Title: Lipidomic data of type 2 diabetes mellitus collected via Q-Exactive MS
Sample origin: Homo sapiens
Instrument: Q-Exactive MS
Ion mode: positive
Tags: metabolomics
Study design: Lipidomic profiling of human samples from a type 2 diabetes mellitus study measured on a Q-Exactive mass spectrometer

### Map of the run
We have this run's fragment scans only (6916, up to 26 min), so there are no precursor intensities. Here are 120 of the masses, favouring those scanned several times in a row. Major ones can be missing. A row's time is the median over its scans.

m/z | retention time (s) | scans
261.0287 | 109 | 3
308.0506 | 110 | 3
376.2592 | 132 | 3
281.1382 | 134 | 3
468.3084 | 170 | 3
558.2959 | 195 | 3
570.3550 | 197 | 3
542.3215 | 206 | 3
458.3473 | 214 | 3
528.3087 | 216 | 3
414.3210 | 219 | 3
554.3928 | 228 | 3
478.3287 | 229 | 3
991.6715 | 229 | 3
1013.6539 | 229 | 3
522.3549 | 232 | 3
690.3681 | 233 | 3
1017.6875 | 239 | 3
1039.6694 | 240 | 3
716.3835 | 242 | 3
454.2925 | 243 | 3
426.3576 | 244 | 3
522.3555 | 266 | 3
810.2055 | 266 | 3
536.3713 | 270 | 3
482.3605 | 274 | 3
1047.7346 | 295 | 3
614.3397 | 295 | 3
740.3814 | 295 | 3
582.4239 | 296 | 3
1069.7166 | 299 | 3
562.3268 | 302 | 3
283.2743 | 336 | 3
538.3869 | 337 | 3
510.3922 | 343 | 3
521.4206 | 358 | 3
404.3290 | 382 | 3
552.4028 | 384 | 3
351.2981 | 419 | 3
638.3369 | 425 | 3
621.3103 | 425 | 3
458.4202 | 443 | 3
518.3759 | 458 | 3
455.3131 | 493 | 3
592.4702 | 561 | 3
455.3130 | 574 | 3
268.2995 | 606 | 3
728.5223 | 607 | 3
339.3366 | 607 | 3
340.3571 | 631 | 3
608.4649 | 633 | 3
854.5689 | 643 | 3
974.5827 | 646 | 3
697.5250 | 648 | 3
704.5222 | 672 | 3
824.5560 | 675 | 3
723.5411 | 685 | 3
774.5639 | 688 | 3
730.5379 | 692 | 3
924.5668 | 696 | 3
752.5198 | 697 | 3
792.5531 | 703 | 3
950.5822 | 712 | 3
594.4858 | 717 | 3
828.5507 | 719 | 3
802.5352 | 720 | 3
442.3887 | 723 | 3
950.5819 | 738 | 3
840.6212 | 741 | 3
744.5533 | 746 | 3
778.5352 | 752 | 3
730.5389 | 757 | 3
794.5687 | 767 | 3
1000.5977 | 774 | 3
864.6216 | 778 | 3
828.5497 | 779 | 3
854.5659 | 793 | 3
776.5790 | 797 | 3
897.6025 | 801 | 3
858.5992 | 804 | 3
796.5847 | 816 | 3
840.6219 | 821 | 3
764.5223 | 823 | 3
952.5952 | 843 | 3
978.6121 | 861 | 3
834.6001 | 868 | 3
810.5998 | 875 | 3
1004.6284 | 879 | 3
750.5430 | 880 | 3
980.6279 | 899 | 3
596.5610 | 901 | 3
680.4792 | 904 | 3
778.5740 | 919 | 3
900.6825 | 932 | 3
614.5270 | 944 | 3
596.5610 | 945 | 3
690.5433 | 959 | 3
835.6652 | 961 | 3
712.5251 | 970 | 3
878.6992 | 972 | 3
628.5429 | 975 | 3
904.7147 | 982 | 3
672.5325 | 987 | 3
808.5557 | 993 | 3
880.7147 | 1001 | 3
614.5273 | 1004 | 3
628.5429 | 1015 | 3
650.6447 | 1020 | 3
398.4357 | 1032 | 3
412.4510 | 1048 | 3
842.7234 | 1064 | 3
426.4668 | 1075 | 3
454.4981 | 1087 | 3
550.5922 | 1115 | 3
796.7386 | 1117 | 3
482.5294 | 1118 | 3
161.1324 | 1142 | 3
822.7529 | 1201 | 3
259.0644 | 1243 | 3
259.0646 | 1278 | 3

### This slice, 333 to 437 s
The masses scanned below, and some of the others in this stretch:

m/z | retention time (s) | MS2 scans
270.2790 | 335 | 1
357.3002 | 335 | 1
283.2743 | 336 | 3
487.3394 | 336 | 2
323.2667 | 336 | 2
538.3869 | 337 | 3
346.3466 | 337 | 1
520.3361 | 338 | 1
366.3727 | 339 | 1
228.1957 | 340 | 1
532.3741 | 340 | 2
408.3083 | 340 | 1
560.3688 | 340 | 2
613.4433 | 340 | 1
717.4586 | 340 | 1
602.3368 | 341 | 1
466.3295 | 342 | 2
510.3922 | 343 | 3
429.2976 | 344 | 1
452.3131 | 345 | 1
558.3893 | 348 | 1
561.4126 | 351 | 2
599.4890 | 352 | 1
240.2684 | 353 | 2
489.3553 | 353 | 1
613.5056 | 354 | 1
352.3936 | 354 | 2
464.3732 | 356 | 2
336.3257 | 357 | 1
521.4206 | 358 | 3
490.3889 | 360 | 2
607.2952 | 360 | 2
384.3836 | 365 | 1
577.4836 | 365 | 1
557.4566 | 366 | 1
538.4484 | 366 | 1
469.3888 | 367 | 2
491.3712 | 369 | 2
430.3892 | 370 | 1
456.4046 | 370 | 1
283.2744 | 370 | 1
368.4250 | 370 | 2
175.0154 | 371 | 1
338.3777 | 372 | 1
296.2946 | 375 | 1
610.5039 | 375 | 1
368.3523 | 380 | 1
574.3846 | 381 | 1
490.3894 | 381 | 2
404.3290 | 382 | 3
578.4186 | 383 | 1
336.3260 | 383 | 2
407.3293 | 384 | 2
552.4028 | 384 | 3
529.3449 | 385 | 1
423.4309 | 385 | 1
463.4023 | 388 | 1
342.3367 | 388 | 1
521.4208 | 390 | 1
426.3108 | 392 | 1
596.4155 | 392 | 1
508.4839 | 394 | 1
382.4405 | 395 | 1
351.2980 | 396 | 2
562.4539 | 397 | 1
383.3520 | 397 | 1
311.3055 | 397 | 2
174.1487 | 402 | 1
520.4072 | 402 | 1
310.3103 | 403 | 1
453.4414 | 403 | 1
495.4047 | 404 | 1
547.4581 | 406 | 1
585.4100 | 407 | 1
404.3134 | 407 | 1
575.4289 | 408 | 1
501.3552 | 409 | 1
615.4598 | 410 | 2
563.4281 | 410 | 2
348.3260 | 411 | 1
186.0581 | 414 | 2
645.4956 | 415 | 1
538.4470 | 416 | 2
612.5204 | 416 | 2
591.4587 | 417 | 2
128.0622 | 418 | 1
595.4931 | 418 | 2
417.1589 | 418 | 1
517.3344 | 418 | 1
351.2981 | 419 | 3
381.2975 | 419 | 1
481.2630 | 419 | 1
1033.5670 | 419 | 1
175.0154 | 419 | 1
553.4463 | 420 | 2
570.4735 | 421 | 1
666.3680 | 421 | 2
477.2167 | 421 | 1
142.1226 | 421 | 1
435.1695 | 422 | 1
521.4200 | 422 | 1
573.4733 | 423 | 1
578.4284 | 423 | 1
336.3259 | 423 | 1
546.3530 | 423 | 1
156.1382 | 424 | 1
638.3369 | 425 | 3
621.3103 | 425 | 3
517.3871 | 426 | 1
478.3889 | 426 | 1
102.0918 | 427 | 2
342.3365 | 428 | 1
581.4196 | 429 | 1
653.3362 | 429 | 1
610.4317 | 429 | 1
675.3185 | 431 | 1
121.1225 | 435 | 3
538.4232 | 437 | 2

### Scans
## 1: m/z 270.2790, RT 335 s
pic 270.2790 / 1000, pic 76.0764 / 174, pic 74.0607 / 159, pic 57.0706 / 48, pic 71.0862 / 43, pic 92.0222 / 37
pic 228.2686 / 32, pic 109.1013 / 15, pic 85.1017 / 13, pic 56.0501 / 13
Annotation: Composition C17H36NO+; not identified further. Estimated probability 0.98.
Peak formulas, by exact mass: 56.0501 C3H6N+; 57.0706 C4H9+; 71.0862 C5H11+; 74.0607 C3H8NO+; 76.0764 C3H10NO+; 85.1017 C6H13+; 109.1013 C8H13+; 228.2686 C15H34N+; 270.2790 precursor

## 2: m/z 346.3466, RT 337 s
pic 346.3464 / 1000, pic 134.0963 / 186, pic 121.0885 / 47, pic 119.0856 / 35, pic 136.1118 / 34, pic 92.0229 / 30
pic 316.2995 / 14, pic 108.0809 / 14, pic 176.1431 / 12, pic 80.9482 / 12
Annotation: Composition C24H44N+; not identified further. Estimated probability 0.99.
Peak formulas, by exact mass: 108.0809 C7H10N+; 119.0856 C9H11+; 121.0885 C8H11N+•; 134.0963 C9H12N+; 136.1118 C9H14N+; 176.1431 C12H18N+; 346.3464 precursor

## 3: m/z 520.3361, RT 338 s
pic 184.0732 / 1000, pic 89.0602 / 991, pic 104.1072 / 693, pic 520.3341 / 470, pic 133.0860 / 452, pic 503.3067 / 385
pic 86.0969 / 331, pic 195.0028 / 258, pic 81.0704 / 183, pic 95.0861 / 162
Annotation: By mass alone: 133.0860 C6H13O3+, 104.1072 C5H14NO+, 95.0861 C7H11+, 89.0602 C4H9O2+, 86.0969 C5H12N+, 81.0704 C6H9+.

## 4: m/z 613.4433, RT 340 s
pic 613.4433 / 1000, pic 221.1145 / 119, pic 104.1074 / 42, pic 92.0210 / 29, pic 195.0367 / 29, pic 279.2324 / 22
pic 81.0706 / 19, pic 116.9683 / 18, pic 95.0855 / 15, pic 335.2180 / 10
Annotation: Composition C36H62NaO6+; not identified further. Another ion of the same compound would help confirm this. Estimated probability 0.94.
Peak formulas, by exact mass: 81.0706 C6H9+; 95.0855 C7H11+; 221.1145 C11H18NaO3+; 279.2324 C18H31O2+; 613.4433 precursor

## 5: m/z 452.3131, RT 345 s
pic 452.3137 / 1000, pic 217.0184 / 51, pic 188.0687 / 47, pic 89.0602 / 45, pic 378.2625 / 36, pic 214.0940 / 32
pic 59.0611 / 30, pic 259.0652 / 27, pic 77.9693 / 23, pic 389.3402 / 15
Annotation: Composition C27H43NNaO3+; not identified further. Another ion of the same compound would help confirm this.

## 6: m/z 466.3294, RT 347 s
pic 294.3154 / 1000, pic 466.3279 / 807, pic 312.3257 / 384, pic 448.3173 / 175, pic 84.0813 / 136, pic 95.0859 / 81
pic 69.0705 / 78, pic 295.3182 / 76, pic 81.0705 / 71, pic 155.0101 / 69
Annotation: Ion C23H49NO6P+, likely [M+H]+ of C23H48NO6P; structure open. Estimated probability 0.94.
Peak formulas, by exact mass: 69.0705 C5H9+; 81.0705 C6H9+; 84.0813 C5H10N+; 95.0859 C7H11+; 155.0101 C3H8O5P+; 294.3154 C20H40N+; 466.3279 precursor

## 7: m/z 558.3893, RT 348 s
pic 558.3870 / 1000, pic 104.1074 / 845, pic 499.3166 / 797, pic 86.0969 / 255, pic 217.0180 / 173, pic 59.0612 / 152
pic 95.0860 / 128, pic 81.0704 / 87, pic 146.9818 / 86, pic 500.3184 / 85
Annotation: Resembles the [M+Na]+ spectrum of LPC O-16:1 (m/z 502.3268); the precursor differs by +C4H8. Ion C28H58NNaO6P+, neutral C28H58NO6P. The link is tentative.
Peak formulas, by exact mass: 81.0704 C6H9+; 86.0969 C5H12N+; 95.0860 C7H11+; 104.1074 C5H14NO+; 146.9818 C2H5NaO4P+; 499.3166 C25H49NaO6P+; 558.3870 precursor

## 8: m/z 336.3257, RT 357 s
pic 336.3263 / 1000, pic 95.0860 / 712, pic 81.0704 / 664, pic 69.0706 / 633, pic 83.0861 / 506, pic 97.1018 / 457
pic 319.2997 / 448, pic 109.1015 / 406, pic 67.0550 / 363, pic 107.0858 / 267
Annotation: Tentatively the lipid FA 22:2 amide (C22H41NO, [M+H]+). Estimated probability 0.91.
Peak formulas, by exact mass: 67.0550 C5H7+; 69.0706 C5H9+; 81.0704 C6H9+; 83.0861 C6H11+; 95.0860 C7H11+; 97.1018 C7H13+; 107.0858 C8H11+; 109.1015 C8H13+; 319.2997 C22H39O+; 336.3263 precursor

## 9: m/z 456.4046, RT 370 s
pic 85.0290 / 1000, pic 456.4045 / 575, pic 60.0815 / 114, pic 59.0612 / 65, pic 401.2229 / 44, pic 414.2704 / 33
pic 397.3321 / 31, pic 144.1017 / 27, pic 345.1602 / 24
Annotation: [M+H]+ of CAR 20:0, C27H53NO4 (rule-based lipid annotation).
Peak formulas, by exact mass: 60.0815 C3H10N+; 85.0290 C4H5O2+; 456.4045 precursor

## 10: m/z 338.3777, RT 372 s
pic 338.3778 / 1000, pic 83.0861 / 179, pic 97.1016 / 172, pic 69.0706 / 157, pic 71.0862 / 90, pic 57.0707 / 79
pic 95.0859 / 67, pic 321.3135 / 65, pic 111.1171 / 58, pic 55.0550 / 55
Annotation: Composition C23H48N+; not identified further. Estimated probability 0.92.
Peak formulas, by exact mass: 55.0550 C4H7+; 57.0707 C4H9+; 69.0706 C5H9+; 71.0862 C5H11+; 83.0861 C6H11+; 95.0859 C7H11+; 97.1016 C7H13+; 111.1171 C8H15+; 338.3778 precursor

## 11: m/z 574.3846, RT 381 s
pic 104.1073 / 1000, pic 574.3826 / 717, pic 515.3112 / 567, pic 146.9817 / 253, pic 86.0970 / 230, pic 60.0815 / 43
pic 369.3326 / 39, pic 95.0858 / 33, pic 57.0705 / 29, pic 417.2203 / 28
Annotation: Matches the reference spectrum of LPC 20:0: C28H58NO7P, ion [M+Na]+.
Peak formulas, by exact mass: 57.0705 C4H9+; 60.0815 C3H10N+; 86.0970 C5H12N+; 95.0858 C7H11+; 104.1073 C5H14NO+; 146.9817 C2H5NaO4P+; 515.3112 C25H49NaO7P+; 574.3826 precursor

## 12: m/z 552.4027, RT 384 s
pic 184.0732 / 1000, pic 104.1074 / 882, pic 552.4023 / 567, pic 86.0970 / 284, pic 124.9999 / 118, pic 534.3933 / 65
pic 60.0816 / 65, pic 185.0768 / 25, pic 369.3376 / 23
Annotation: Comes out with scan 11, and together they fit one molecule, C28H58NO7P, as [M+Na]+ there and [M+H]+ here. Fragments are those of a lysophosphatidylcholine. Mass fits LPC 20:0, C28H58NO7P, as [M+H]+.
Peak formulas, by exact mass: 60.0816 C3H10N+; 86.0970 C5H12N+; 104.1074 C5H14NO+; 124.9999 C2H6O4P+; 184.0732 C5H15NO4P+; 534.3933 C28H57NO6P+; 552.4023 precursor

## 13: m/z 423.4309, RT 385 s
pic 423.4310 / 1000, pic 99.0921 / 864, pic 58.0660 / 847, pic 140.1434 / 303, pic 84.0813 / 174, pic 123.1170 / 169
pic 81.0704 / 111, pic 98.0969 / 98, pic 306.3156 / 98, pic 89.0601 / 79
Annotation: Ion C27H55N2O+, likely [M+H]+ of C27H54N2O; structure open. Estimated probability 0.94.
Peak formulas, by exact mass: 58.0660 C3H8N+; 81.0704 C6H9+; 84.0813 C5H10N+; 98.0969 C6H12N+; 99.0921 C5H11N2+; 123.1170 C9H15+; 140.1434 C9H18N+; 306.3156 C21H40N+; 423.4310 precursor
Ranked candidates for C27H54N2O [M+H]+: N-(2,2,6,6-tetramethylpiperidin-4-yl)octadecanamide, CCCCCCCCCCCCCCCCCC(=O)NC1CC(C)(C)NC(C)(C)C1 (0.39); not listed (0.61)

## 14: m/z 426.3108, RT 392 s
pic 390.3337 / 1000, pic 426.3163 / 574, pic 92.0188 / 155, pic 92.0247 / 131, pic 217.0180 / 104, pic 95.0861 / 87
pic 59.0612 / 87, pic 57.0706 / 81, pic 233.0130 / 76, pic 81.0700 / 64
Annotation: By mass alone: 95.0861 C7H11+, 92.0247 C4H2N3+, 81.0700 C6H9+.

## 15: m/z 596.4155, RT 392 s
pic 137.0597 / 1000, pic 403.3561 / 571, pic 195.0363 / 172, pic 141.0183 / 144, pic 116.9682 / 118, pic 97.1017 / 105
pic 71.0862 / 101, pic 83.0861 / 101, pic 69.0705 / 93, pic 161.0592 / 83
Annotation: Ion C33H58NO8+, likely [M+NH4]+ of C33H54O8; structure open. Estimated probability 0.95.
Peak formulas, by exact mass: 69.0705 C5H9+; 71.0862 C5H11+; 83.0861 C6H11+; 97.1017 C7H13+; 137.0597 C8H9O2+; 141.0183 C6H5O4+

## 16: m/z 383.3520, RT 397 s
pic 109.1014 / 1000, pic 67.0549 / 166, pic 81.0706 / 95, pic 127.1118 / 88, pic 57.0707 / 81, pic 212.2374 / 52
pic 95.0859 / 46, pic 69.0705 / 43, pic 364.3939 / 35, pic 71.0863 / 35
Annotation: Composition C24H47O3+; not identified further. Estimated probability 1.00.
Peak formulas, by exact mass: 57.0707 C4H9+; 67.0549 C5H7+; 69.0705 C5H9+; 81.0706 C6H9+; 95.0859 C7H11+; 109.1014 C8H13+; 127.1118 C8H15O+

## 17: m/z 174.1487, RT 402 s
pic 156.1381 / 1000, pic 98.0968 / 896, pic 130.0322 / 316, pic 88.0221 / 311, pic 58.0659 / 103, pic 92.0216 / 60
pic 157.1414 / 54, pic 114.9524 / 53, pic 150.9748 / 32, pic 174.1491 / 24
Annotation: Composition C9H20NO2+; not identified further. Estimated probability 1.00.
Peak formulas, by exact mass: 58.0659 C3H8N+; 98.0968 C6H12N+; 156.1381 C9H18NO+; 174.1491 precursor

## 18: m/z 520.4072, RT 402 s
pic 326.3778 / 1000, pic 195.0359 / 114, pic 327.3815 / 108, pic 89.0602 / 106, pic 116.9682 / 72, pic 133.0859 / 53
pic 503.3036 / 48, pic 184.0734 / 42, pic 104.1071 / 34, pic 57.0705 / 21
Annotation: By mass alone: 133.0859 C6H13O3+, 89.0602 C4H9O2+.

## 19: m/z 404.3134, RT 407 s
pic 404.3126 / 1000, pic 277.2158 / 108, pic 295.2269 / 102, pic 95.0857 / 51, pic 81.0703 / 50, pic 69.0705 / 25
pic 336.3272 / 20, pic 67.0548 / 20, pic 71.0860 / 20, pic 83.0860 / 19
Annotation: Ion C23H43NNaO3+, likely [M+Na]+ of C23H43NO3; structure open. Another ion of the same compound would help confirm this. Estimated probability 0.88.
Peak formulas, by exact mass: 67.0548 C5H7+; 69.0705 C5H9+; 71.0860 C5H11+; 81.0703 C6H9+; 83.0860 C6H11+; 95.0857 C7H11+; 295.2269 C18H31O3+; 336.3272 C22H42NO+; 404.3126 precursor

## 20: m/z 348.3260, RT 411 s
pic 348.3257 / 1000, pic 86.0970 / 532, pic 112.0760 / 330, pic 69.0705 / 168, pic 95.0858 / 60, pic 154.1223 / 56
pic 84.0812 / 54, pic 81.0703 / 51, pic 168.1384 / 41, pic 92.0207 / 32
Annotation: Composition C23H42NO+; not identified further. Estimated probability 1.00.
Peak formulas, by exact mass: 69.0705 C5H9+; 81.0703 C6H9+; 84.0812 C5H10N+; 86.0970 C5H12N+; 95.0858 C7H11+; 112.0760 C6H10NO+; 154.1223 C9H16NO+; 168.1384 C10H18NO+; 348.3257 precursor

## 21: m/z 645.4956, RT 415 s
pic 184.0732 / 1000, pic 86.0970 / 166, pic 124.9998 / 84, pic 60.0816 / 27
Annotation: sphingomyelin; SM 30:2;O2; C35H69N2O6P; [M+H]+.
Peak formulas, by exact mass: 86.0970 C5H12N+; 124.9998 C2H6O4P+; 184.0732 C5H15NO4P+

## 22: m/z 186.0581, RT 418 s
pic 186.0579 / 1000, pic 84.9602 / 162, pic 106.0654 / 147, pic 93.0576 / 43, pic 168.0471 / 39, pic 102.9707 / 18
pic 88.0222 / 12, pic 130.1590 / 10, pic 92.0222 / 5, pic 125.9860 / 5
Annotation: Best ion formula, uncertain: C8H12NO2S+. This spectrum alone may not be enough to confirm it.

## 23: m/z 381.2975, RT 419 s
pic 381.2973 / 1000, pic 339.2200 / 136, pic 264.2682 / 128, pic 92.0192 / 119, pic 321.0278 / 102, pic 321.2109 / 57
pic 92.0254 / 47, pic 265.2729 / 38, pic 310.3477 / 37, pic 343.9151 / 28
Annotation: No confident match or formula.

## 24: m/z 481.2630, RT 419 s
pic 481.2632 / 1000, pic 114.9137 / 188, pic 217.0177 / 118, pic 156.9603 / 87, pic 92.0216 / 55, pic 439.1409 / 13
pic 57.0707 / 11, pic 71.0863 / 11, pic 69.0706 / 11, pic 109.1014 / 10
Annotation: By mass alone: 109.1014 C8H13+.

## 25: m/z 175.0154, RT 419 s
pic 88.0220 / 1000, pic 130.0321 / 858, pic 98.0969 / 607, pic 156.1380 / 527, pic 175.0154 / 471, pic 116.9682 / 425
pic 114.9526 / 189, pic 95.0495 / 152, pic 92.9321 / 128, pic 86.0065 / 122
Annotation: Mass differences fit HPO3 to 95.0495. By mass alone: 95.0495 C6H7O+.

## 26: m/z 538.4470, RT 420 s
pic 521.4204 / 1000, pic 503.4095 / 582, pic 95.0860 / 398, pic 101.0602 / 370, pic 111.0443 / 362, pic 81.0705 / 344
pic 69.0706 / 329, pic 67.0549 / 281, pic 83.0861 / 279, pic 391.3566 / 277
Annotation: Best ion formula, uncertain: C32H60NO5+. A better scan would help confirm this. Estimated probability 0.71.
Peak formulas, by exact mass: 67.0549 C5H7+; 69.0706 C5H9+; 81.0705 C6H9+; 83.0861 C6H11+; 95.0860 C7H11+; 101.0602 C5H9O2+; 111.0443 C6H7O2+; 503.4095 C32H55O4+; 521.4204 C32H57O5+

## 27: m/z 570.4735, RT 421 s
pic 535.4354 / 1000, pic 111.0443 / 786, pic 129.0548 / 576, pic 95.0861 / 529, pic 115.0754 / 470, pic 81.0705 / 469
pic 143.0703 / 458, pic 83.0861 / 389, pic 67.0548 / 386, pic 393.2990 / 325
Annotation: By mass alone: 143.0703 C7H11O3+, 129.0548 C6H9O3+, 115.0754 C6H11O2+, 111.0443 C6H7O2+, 95.0861 C7H11+, 83.0861 C6H11+, 81.0705 C6H9+, 67.0548 C5H7+.

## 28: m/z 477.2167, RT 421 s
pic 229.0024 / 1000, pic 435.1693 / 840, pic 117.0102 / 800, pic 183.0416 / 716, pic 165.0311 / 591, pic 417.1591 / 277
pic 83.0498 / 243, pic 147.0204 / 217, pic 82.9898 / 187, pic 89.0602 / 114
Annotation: By mass alone: 89.0602 C4H9O2+, 83.0498 C5H7O+.

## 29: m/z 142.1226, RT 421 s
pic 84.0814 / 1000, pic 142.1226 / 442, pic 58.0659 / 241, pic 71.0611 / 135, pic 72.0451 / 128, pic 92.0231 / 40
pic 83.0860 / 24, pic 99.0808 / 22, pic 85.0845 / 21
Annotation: Ion C8H16NO+, likely [M+H]+ of C8H15NO; structure open. Estimated probability 0.72.
Peak formulas, by exact mass: 58.0659 C3H8N+; 72.0451 C3H6NO+; 84.0814 C5H10N+; 142.1226 precursor

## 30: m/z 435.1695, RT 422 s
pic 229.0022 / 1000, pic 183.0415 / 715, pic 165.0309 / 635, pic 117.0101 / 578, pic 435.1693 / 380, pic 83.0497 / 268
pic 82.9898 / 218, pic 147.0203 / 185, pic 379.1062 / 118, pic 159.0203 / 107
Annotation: Ion C19H33O7P2+, likely [M+H]+ of C19H32O7P2; structure open. Estimated probability 0.95. Likely class: Benzene and substituted derivatives.
Peak formulas, by exact mass: 82.9898 H4O3P+; 83.0497 C5H7O+; 147.0203 C5H8O3P+; 159.0203 C6H8O3P+; 165.0309 C5H10O4P+; 435.1693 precursor
Ranked candidates for C19H32O7P2 [M+H]+: CC(C)(C)c1ccc(OP2OCC(CO)(COP(O)O)CO2)c(C(C)(C)C)c1 (in silico) (0.20); not listed (0.80)

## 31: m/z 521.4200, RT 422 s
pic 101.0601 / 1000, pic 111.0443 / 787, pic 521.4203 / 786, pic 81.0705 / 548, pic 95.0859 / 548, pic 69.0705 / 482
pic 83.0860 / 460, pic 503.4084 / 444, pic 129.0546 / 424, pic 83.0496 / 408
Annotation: Precursor ion composition C32H57O5+; no structure assigned.
Peak formulas, by exact mass: 69.0705 C5H9+; 81.0705 C6H9+; 83.0496 C5H7O+; 83.0860 C6H11+; 95.0859 C7H11+; 101.0601 C5H9O2+; 111.0443 C6H7O2+; 129.0546 C6H9O3+; 521.4203 precursor

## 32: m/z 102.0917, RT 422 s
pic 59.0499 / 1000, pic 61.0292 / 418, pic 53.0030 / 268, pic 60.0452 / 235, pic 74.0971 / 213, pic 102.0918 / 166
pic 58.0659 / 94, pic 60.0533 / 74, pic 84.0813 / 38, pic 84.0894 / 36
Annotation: Best ion formula, uncertain: C5H12NO+. Estimated probability 0.90.
Peak formulas, by exact mass: 58.0659 C3H8N+; 59.0499 C3H7O+; 60.0452 C2H6NO+; 74.0971 C4H12N+; 102.0918 precursor

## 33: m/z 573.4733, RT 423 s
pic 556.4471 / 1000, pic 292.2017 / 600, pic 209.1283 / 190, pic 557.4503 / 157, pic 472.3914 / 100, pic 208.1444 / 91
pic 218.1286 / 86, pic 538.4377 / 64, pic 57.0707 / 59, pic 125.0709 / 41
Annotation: Ion C34H61N4O3+, likely [M+NH4]+ of C34H57N3O3; structure open.

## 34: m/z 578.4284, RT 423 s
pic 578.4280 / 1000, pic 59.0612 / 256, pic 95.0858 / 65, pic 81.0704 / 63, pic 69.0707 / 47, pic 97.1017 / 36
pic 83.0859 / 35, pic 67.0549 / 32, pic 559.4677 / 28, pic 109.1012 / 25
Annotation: Comes out with scan 33, and the two masses fit one molecule, C34H57N3O3, as [M+NH4]+ there and [M+Na]+ here. That would make the ion C34H57N3NaO3+.
Peak formulas, by exact mass: 59.0612 C2H7N2+; 67.0549 C5H7+; 69.0707 C5H9+; 81.0704 C6H9+; 83.0859 C6H11+; 95.0858 C7H11+; 97.1017 C7H13+; 109.1012 C8H13+; 578.4280 precursor

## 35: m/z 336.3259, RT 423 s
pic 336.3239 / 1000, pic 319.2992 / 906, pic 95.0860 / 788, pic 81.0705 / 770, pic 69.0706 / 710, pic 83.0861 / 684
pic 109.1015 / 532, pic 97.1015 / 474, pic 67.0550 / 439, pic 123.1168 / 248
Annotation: Mass differences fit NH3 to 319.2992. By mass alone: 123.1168 C9H15+, 109.1015 C8H13+, 97.1015 C7H13+, 95.0860 C7H11+, 83.0861 C6H11+, 81.0705 C6H9+.

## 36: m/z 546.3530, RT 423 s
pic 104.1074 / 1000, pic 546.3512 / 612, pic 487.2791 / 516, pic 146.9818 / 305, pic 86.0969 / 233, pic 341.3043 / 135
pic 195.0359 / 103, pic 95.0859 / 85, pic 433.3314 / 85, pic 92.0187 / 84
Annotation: By mass alone: 104.1074 C5H14NO+, 95.0859 C7H11+, 86.0969 C5H12N+.

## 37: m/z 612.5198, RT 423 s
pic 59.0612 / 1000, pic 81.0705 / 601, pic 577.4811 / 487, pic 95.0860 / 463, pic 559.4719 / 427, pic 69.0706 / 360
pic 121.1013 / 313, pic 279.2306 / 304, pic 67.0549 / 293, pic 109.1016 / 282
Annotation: Best ion formula, uncertain: C36H70NO6+. Estimated probability 0.53.
Peak formulas, by exact mass: 67.0549 C5H7+; 69.0706 C5H9+; 81.0705 C6H9+; 95.0860 C7H11+; 109.1016 C8H13+; 121.1013 C9H13+

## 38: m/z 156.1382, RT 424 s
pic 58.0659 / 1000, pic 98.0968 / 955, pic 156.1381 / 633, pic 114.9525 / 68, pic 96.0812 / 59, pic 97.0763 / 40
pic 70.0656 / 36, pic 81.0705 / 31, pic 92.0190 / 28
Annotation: [M+H]+ of C9H17NO; best candidate, uncertain: Triacetonamine, CC1(C)CC(=O)CC(C)(C)N1. Estimated probability 0.66.
Peak formulas, by exact mass: 58.0659 C3H8N+; 96.0812 C6H10N+; 98.0968 C6H12N+; 156.1381 precursor
Ranked candidates for C9H17NO [M+H]+: Triacetonamine, CC1(C)CC(=O)CC(C)(C)N1 (0.66); not listed (0.34)

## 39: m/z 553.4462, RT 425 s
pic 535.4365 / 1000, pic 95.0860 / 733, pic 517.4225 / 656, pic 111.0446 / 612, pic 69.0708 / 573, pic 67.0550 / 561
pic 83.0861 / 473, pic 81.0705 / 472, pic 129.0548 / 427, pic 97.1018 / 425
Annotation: Mass differences fit H2O to 535.4365. By mass alone: 129.0548 C6H9O3+, 111.0446 C6H7O2+, 97.1018 C7H13+, 95.0860 C7H11+, 83.0861 C6H11+, 81.0705 C6H9+.

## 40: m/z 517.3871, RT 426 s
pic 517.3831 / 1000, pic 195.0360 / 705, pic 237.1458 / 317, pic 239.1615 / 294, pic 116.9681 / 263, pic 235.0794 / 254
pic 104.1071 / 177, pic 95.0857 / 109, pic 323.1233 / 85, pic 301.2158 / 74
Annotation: By mass alone: 104.1071 C5H14NO+, 95.0857 C7H11+.

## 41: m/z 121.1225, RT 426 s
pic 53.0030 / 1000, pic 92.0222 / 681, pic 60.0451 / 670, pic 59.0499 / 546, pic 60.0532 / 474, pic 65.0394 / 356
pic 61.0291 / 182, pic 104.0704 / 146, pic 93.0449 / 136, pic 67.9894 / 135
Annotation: Not annotated.

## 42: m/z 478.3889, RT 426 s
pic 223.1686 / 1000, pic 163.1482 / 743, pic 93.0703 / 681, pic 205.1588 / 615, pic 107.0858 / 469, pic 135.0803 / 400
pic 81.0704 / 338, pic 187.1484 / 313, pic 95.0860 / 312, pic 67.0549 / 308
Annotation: Best ion formula, uncertain: C29H52NO4+. Estimated probability 0.52.
Peak formulas, by exact mass: 67.0549 C5H7+; 81.0704 C6H9+; 93.0703 C7H9+; 95.0860 C7H11+; 107.0858 C8H11+; 135.0803 C9H11O+; 163.1482 C12H19+; 187.1484 C14H19+; 205.1588 C14H21O+

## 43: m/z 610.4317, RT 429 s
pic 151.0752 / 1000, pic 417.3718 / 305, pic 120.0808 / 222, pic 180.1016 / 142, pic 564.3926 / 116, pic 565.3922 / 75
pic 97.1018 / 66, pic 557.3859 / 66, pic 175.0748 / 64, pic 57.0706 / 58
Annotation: Composition C34H60NO8+; not identified further. Estimated probability 0.95.
Peak formulas, by exact mass: 57.0706 C4H9+; 97.1018 C7H13+; 151.0752 C9H11O2+; 180.1016 C10H14NO2+; 557.3859 C34H53O6+; 564.3926 C32H54NO7+

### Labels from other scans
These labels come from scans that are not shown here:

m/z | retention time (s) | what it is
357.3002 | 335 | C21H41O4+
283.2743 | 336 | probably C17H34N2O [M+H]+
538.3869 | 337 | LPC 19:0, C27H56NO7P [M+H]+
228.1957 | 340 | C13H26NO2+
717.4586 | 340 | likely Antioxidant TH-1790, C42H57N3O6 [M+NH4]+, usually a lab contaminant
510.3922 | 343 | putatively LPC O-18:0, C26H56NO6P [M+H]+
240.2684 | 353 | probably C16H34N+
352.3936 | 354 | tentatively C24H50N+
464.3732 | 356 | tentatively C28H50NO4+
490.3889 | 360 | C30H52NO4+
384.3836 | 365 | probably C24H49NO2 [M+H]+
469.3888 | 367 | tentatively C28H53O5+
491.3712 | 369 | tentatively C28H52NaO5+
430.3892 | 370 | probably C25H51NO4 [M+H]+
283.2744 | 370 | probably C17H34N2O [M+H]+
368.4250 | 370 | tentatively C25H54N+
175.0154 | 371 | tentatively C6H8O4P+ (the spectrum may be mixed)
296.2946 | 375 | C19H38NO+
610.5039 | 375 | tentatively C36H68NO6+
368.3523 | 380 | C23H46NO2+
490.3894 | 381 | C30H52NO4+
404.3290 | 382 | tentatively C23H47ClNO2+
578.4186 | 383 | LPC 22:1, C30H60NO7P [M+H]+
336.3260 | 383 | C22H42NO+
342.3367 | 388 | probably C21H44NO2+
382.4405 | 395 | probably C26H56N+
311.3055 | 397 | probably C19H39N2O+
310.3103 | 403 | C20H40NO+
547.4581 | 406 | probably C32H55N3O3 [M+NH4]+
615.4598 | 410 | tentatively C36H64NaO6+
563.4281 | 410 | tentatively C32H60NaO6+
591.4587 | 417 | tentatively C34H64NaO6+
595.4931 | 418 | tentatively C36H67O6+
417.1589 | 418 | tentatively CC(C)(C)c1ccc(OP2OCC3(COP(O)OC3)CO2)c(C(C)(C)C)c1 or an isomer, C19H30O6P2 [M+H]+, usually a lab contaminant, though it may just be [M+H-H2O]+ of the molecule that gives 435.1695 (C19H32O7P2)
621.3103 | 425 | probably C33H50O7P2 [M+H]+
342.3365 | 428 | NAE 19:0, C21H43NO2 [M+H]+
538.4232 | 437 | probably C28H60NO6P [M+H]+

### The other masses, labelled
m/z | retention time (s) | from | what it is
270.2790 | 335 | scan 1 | C17H36NO+
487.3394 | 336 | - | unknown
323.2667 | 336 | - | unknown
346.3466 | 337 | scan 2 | C24H44N+
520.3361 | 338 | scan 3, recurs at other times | unknown (perhaps background, or a peak's tail)
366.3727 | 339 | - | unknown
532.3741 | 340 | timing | probably [M+Na]+ of the molecule that gives 510.3922 (putatively LPC O-18:0)
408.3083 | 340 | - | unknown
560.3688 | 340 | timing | probably [M+Na]+ of the molecule that gives 538.3869 (LPC 19:0)
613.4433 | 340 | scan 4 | probably C36H62NaO6+
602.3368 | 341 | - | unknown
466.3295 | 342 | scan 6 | probably C23H48NO6P [M+H]+
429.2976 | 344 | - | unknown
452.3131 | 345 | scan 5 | probably C27H43NNaO3+
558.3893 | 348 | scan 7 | probably C28H58NO6P [M+Na]+
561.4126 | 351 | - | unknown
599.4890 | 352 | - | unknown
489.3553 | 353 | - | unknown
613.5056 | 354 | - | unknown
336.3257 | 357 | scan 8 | tentatively FA 22:2 amide, C22H41NO [M+H]+, usually a lab contaminant
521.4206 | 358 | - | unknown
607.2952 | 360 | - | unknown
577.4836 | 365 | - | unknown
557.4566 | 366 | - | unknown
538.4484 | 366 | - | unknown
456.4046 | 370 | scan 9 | CAR 20:0, C27H53NO4 [M+H]+
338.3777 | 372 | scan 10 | C23H48N+
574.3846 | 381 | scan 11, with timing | probably [M+Na]+ of the molecule that gives 552.4028 (LPC 20:0)
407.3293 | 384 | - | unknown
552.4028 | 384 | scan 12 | LPC 20:0, C28H58NO7P [M+H]+
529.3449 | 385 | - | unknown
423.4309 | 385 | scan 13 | probably C27H54N2O [M+H]+
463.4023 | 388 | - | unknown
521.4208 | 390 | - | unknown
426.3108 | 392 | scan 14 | unknown
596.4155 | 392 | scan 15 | probably C33H54O8 [M+NH4]+
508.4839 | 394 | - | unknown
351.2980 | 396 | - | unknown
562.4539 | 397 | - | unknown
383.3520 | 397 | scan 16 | C24H47O3+
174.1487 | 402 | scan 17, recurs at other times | C9H20NO2+ (perhaps background, or a peak's tail)
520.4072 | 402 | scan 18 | unknown
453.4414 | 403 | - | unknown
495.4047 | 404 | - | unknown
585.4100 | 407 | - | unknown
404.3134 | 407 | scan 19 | probably C23H43NO3 [M+Na]+
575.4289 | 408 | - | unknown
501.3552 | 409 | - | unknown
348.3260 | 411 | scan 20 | C23H42NO+
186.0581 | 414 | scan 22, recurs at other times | tentatively C8H12NO2S+ (perhaps background, or a peak's tail)
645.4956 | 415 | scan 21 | SM 30:2;O2, C35H69N2O6P [M+H]+
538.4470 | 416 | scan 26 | tentatively C32H60NO5+
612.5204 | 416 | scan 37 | tentatively C36H70NO6+
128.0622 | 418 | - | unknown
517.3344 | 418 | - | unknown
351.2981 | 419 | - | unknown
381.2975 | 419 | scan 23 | unknown
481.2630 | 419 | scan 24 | unknown
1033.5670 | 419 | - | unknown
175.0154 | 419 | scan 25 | unknown
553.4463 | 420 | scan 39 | unknown
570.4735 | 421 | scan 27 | unknown
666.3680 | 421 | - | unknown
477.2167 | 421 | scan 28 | unknown
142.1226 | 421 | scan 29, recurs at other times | probably C8H15NO [M+H]+ (perhaps background, or a peak's tail)
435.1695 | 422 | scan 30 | probably C19H32O7P2 [M+H]+
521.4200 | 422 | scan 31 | C32H57O5+
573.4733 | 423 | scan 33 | probably C34H57N3O3 [M+NH4]+
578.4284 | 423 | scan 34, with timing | probably [M+Na]+ of the molecule that gives 573.4733 (C34H57N3O3)
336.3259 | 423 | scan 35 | unknown
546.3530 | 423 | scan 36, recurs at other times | unknown (perhaps background, or a peak's tail)
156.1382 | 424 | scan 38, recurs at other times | tentatively Triacetonamine, C9H17NO [M+H]+, usually a lab contaminant (perhaps background, or a peak's tail)
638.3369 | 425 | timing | probably [M+NH4]+ of the molecule that gives 621.3103 (C33H50O7P2)
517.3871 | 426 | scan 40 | unknown
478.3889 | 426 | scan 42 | tentatively C29H52NO4+
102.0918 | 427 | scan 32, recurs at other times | tentatively C5H12NO+ (perhaps background, or a peak's tail)
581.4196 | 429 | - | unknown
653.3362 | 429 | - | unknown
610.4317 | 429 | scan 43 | C34H60NO8+
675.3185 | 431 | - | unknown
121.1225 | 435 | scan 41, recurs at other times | unknown (perhaps background, or a peak's tail)

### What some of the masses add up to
- At 337 s, 2 masses probably come from one molecule, LPC 19:0 (C27H56NO7P): 538.3869 [M+H]+ and 560.3688 [M+Na]+.
- At 343 s, 2 masses probably come from one molecule, putatively LPC O-18:0 (C26H56NO6P): 510.3922 [M+H]+ and 532.3741 [M+Na]+.
- At 384 s, 2 masses probably come from one molecule, LPC 20:0 (C28H58NO7P): 552.4028 [M+H]+ and 574.3846 [M+Na]+.
- At 423 s, 2 masses probably come from one molecule, C34H57N3O3: 573.4733 [M+NH4]+ and 578.4284 [M+Na]+.
- At 425 s, 2 masses probably come from one molecule, C33H50O7P2: 621.3103 [M+H]+ and 638.3369 [M+NH4]+.